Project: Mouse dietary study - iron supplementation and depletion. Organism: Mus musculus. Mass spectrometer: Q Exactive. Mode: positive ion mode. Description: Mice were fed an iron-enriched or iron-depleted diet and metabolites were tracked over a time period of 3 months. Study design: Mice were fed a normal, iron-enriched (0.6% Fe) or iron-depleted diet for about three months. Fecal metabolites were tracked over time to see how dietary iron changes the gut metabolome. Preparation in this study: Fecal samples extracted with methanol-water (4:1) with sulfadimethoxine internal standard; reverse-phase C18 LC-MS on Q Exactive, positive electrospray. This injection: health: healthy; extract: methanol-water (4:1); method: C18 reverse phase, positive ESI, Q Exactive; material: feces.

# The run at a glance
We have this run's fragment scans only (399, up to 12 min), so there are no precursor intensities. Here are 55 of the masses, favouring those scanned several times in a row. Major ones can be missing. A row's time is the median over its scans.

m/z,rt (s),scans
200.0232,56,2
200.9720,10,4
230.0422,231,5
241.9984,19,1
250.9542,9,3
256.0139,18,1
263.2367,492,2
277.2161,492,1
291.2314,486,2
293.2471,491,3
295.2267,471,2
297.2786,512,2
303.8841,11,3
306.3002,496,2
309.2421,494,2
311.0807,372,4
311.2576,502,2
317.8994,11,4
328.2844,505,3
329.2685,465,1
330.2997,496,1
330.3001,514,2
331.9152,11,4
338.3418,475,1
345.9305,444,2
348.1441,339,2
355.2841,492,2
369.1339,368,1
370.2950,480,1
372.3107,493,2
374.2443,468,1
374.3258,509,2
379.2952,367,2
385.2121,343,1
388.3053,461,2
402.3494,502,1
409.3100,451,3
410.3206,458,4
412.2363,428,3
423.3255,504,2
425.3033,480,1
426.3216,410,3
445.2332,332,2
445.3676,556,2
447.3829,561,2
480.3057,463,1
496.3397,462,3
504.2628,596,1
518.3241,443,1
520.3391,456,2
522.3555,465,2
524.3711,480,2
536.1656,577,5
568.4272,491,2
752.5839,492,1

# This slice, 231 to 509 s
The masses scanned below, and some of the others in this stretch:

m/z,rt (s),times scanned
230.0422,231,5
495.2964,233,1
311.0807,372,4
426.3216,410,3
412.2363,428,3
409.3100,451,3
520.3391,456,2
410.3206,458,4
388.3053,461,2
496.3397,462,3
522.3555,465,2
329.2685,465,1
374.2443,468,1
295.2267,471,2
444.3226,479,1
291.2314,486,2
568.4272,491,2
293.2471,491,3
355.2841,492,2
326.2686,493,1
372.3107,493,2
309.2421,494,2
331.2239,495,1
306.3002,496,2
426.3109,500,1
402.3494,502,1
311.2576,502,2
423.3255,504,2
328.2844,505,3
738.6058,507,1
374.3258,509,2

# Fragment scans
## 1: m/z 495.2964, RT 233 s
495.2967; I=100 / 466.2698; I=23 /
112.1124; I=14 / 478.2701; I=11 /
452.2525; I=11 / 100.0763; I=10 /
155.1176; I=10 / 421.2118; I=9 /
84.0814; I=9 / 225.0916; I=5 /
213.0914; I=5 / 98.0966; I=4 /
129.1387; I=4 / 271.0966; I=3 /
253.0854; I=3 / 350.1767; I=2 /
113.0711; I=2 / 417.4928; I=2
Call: C28H39N4O4+; most likely C28H38N4O4 as [M+H]+. No structure assigned. Class: Macrolactams.
Peak assignments:
- m/z 84.0814 C5H10N+
- m/z 98.0966 C6H12N+
- m/z 100.0763 C5H10NO+
- m/z 112.1124 C7H14N+
- m/z 113.0711 C5H9N2O+
- m/z 129.1387 C7H17N2+
- m/z 155.1176 C8H15N2O+
- m/z 213.0914 C14H13O2+
- m/z 225.0916 C15H13O2+
- m/z 253.0854 C14H11N3O2+•
- m/z 271.0966 C16H15O4+
- m/z 350.1767 C22H24NO3+ (loss of C6H15N3O)
- m/z 495.2967 C28H39N4O4+ (precursor)
Chance of each structure for C28H38N4O4 [M+H]+:
- O=C1CC2NCCCNCCCCN(CCCN1)C(=O)CCc1ccc(O)c(c1)Oc1ccc2cc1 (in silico) (18%)
- not listed (82%)

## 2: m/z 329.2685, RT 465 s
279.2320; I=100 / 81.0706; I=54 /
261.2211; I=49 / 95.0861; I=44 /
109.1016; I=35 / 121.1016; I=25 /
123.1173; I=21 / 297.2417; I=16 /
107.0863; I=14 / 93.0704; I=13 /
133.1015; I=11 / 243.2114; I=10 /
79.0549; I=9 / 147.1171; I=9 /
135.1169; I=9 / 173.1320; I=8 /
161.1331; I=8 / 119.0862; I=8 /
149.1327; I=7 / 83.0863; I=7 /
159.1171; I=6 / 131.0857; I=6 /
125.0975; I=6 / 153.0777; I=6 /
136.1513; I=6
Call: C19H37O4+; most likely C19H36O4 as [M+H]+. No structure assigned.
Peak assignments:
- m/z 79.0549 C6H7+
- m/z 81.0706 C6H9+
- m/z 83.0863 C6H11+
- m/z 93.0704 C7H9+
- m/z 95.0861 C7H11+
- m/z 107.0863 C8H11+
- m/z 109.1016 C8H13+
- m/z 119.0862 C9H11+
- m/z 121.1016 C9H13+
- m/z 123.1173 C9H15+
- m/z 131.0857 C10H11+
- m/z 133.1015 C10H13+
- m/z 135.1169 C10H15+
- m/z 147.1171 C11H15+
- m/z 149.1327 C11H17+
- m/z 159.1171 C12H15+
- m/z 161.1331 C12H17+
- m/z 243.2114 C18H27+
- m/z 279.2320 C18H31O2+

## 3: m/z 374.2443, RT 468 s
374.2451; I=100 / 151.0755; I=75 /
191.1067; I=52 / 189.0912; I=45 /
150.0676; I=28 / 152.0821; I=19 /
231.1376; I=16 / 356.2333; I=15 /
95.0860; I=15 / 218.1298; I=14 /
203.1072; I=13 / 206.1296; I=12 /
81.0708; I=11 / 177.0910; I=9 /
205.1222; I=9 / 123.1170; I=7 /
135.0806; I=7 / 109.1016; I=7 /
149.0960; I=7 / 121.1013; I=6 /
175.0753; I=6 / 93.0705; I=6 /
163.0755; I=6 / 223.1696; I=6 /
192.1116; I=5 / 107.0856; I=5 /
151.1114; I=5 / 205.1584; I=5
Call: Low-mass fragments fit 152.0821 C7H10N3O+, 135.0806 C9H11O+, 123.1170 C9H15+, 121.1013 C9H13+, 109.1016 C8H13+, 107.0856 C8H11+, 95.0860 C7H11+, 93.0705 C7H9+. No confident formula. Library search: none.

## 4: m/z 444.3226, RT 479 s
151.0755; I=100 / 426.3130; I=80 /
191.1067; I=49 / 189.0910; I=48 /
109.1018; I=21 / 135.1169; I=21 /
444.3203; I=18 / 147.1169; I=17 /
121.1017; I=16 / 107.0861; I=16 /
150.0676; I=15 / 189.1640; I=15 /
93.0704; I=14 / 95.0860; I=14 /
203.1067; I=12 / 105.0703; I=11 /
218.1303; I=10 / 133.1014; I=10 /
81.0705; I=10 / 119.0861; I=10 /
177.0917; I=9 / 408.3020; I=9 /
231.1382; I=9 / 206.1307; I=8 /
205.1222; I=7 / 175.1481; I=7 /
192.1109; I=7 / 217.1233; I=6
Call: Losses from the precursor: H2O to 426.3130. Low-mass fragments fit 147.1169 C11H15+, 135.1169 C10H15+, 133.1014 C10H13+, 121.1017 C9H13+, 119.0861 C9H11+, 109.1018 C8H13+, 107.0861 C8H11+, 105.0703 C8H9+, 95.0860 C7H11+, 93.0704 C7H9+, 81.0705 C6H9+. No confident formula. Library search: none.

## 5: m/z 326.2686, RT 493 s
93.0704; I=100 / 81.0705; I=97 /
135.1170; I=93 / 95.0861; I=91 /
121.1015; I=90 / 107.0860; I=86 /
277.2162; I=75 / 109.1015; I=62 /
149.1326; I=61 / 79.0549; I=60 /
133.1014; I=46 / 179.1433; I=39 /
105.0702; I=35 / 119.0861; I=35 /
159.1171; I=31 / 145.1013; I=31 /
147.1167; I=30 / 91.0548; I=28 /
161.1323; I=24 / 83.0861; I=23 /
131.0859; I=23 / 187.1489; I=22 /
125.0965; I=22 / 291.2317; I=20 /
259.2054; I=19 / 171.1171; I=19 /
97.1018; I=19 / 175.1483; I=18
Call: C19H36NO3+; most likely C19H32O3 as [M+NH4]+. No structure assigned.
Peak assignments:
- m/z 79.0549 C6H7+
- m/z 81.0705 C6H9+
- m/z 83.0861 C6H11+
- m/z 91.0548 C7H7+
- m/z 93.0704 C7H9+
- m/z 95.0861 C7H11+
- m/z 97.1018 C7H13+
- m/z 105.0702 C8H9+
- m/z 107.0860 C8H11+
- m/z 109.1015 C8H13+
- m/z 119.0861 C9H11+
- m/z 121.1015 C9H13+
- m/z 125.0965 C8H13O+
- m/z 131.0859 C10H11+
- m/z 133.1014 C10H13+
- m/z 135.1170 C10H15+ (loss of C9H21NO3)
- m/z 145.1013 C11H13+
- m/z 147.1167 C11H15+
- m/z 149.1326 C11H17+ (loss of C8H19NO3)
- m/z 159.1171 C12H15+
- m/z 161.1323 C12H17+
- m/z 171.1171 C13H15+
- m/z 175.1483 C13H19+
- m/z 179.1433 C12H19O+ (loss of C7H17NO2)
- m/z 277.2162 C18H29O2+

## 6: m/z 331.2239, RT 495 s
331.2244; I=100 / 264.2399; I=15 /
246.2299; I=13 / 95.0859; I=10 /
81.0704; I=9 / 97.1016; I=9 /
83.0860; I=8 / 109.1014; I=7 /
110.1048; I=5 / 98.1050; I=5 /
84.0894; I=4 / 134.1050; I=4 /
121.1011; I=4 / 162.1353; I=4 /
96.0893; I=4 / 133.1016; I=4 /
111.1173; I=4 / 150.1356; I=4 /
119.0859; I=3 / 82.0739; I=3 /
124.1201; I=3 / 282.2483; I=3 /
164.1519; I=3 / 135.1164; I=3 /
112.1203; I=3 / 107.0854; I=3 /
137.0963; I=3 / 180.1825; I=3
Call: Appears at about the same time as scan 5, and the two masses fit one molecule, C19H32O3, as [M+NH4]+ there and [M+Na]+ here. That would make the ion C19H32NaO3+.

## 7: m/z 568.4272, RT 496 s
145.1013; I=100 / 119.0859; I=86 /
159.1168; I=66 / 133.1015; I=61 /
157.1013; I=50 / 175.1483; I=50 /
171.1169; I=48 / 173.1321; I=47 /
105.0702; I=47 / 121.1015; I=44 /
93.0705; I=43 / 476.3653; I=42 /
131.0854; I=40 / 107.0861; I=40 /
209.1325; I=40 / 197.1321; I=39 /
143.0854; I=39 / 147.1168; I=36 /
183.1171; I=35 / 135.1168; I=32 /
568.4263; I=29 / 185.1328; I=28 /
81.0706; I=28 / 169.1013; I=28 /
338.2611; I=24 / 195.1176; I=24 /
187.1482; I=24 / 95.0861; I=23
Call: Low-mass fragments fit 171.1169 C13H15+, 169.1013 C13H13+, 157.1013 C12H13+, 145.1013 C11H13+, 135.1168 C10H15+, 133.1015 C10H13+, 121.1015 C9H13+, 119.0859 C9H11+, 107.0861 C8H11+, 105.0702 C8H9+, 95.0861 C7H11+, 93.0705 C7H9+. No confident formula. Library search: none.

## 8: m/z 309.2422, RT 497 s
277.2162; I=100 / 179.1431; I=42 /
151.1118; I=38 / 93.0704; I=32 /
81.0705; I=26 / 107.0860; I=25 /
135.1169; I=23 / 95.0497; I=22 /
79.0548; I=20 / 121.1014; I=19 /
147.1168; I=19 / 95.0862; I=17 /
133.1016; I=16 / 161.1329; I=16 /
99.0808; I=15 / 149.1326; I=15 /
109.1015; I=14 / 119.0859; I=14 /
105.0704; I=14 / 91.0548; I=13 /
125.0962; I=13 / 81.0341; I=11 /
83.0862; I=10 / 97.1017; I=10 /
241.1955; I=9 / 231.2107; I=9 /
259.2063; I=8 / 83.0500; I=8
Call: Appears at about the same time as scan 5, and together they fit one molecule, C19H32O3, as [M+NH4]+ there and [M+H]+ here. Probably FA 18:3;O methyl ester, C19H32O3, as [M+H]+.
Peak assignments:
- m/z 79.0548 C6H7+
- m/z 81.0341 C5H5O+
- m/z 81.0705 C6H9+
- m/z 83.0500 C5H7O+
- m/z 83.0862 C6H11+
- m/z 91.0548 C7H7+
- m/z 93.0704 C7H9+
- m/z 95.0497 C6H7O+
- m/z 95.0862 C7H11+
- m/z 97.1017 C7H13+
- m/z 99.0808 C6H11O+
- m/z 105.0704 C8H9+
- m/z 107.0860 C8H11+
- m/z 109.1015 C8H13+
- m/z 119.0859 C9H11+ (loss of C10H22O3)
- m/z 121.1014 C9H13+ (loss of C10H20O3)
- m/z 125.0962 C8H13O+ (loss of C11H20O2)
- m/z 133.1016 C10H13+ (loss of C9H20O3)
- m/z 135.1169 C10H15+ (loss of C9H18O3)
- m/z 147.1168 C11H15+ (loss of C8H18O3)
- m/z 149.1326 C11H17+ (loss of C8H16O3)
- m/z 151.1118 C10H15O+ (loss of C9H18O2)
- m/z 161.1329 C12H17+ (loss of C7H16O3)
- m/z 179.1431 C12H19O+ (loss of C7H14O2)
- m/z 231.2107 C17H27+ (loss of C2H6O3)
- m/z 241.1955 C18H25+
- m/z 259.2063 C18H27O+
- m/z 277.2162 C18H29O2+ (loss of CH4O)

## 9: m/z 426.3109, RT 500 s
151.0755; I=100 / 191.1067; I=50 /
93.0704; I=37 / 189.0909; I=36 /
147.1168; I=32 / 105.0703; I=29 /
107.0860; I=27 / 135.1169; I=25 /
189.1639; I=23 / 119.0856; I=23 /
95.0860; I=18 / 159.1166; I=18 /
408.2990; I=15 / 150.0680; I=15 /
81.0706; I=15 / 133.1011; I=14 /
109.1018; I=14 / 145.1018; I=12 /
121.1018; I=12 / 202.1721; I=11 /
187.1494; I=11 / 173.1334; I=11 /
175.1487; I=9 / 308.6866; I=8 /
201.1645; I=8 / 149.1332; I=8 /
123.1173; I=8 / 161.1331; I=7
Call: Low-mass fragments fit 173.1334 C13H17+, 161.1331 C12H17+, 149.1332 C11H17+, 145.1018 C11H13+, 135.1169 C10H15+, 133.1011 C10H13+, 123.1173 C9H15+, 121.1018 C9H13+, 119.0856 C9H11+, 109.1018 C8H13+, 107.0860 C8H11+, 105.0703 C8H9+, 95.0860 C7H11+, 93.0704 C7H9+. No confident formula. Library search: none.

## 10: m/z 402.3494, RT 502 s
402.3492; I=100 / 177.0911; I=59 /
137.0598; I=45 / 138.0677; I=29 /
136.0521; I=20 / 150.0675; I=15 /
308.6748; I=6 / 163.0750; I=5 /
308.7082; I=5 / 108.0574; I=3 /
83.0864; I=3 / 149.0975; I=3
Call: Tentative formulas, best first: C23H49NO2P+, score 0.20. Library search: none.

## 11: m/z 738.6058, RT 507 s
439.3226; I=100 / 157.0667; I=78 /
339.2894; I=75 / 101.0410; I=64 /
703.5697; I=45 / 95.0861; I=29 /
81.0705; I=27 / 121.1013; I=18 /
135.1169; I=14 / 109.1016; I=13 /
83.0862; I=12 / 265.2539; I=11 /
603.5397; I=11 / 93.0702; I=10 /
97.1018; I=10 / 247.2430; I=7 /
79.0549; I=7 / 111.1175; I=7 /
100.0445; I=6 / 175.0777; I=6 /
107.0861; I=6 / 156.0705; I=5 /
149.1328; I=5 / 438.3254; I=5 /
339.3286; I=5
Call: Losses from the precursor: H2O + NH3 to 703.5697. Low-mass fragments fit 149.1328 C11H17+, 135.1169 C10H15+, 121.1013 C9H13+, 111.1175 C8H15+, 109.1016 C8H13+, 107.0861 C8H11+, 97.1018 C7H13+, 95.0861 C7H11+, 93.0702 C7H9+, 83.0862 C6H11+, 81.0705 C6H9+, 79.0549 C6H7+. No confident formula. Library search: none.

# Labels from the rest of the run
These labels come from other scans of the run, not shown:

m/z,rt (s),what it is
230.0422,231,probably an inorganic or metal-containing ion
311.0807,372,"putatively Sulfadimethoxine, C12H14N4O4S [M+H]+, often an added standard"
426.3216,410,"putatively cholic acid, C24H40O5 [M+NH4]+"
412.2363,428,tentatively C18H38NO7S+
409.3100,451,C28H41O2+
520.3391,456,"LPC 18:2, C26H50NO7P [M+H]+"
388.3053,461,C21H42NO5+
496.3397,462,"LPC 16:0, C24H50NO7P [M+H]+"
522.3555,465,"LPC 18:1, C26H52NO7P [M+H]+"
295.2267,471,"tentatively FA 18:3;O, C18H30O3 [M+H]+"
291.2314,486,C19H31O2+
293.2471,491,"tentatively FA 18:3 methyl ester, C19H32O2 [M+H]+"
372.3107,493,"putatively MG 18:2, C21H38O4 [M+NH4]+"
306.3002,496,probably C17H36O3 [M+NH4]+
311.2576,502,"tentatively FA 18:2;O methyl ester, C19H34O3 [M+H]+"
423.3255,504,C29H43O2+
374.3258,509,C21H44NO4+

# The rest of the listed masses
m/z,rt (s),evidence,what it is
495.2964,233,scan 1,probably C28H38N4O4 [M+H]+
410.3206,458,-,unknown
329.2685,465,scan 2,probably C19H36O4 [M+H]+
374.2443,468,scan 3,unknown
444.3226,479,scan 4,unknown
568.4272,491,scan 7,unknown
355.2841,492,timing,probably [M+H]+ of the molecule that gives 372.3107 (putatively MG 18:2)
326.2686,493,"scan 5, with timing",probably [M+NH4]+ of the molecule that gives 309.2421 (likely FA 18:3;O methyl ester)
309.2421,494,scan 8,"likely FA 18:3;O methyl ester, C19H32O3 [M+H]+"
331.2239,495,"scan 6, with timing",probably [M+Na]+ of the molecule that gives 309.2421 (likely FA 18:3;O methyl ester)
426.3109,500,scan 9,unknown
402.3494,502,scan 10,unknown
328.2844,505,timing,probably [M+NH4]+ of the molecule that gives 311.2576 (tentatively FA 18:2;O methyl ester)
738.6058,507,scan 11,unknown

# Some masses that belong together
- At 493 s, 2 masses probably come from one molecule, putatively MG 18:2 (C21H38O4): 372.3107 [M+NH4]+ and 355.2841 [M+H]+.
- At 494 s, 3 masses probably come from one molecule, likely FA 18:3;O methyl ester (C19H32O3): 309.2421 [M+H]+, 331.2239 [M+Na]+ and 326.2686 [M+NH4]+.
- At 502 s, 2 masses probably come from one molecule, tentatively FA 18:2;O methyl ester (C19H34O3): 311.2576 [M+H]+ and 328.2844 [M+NH4]+.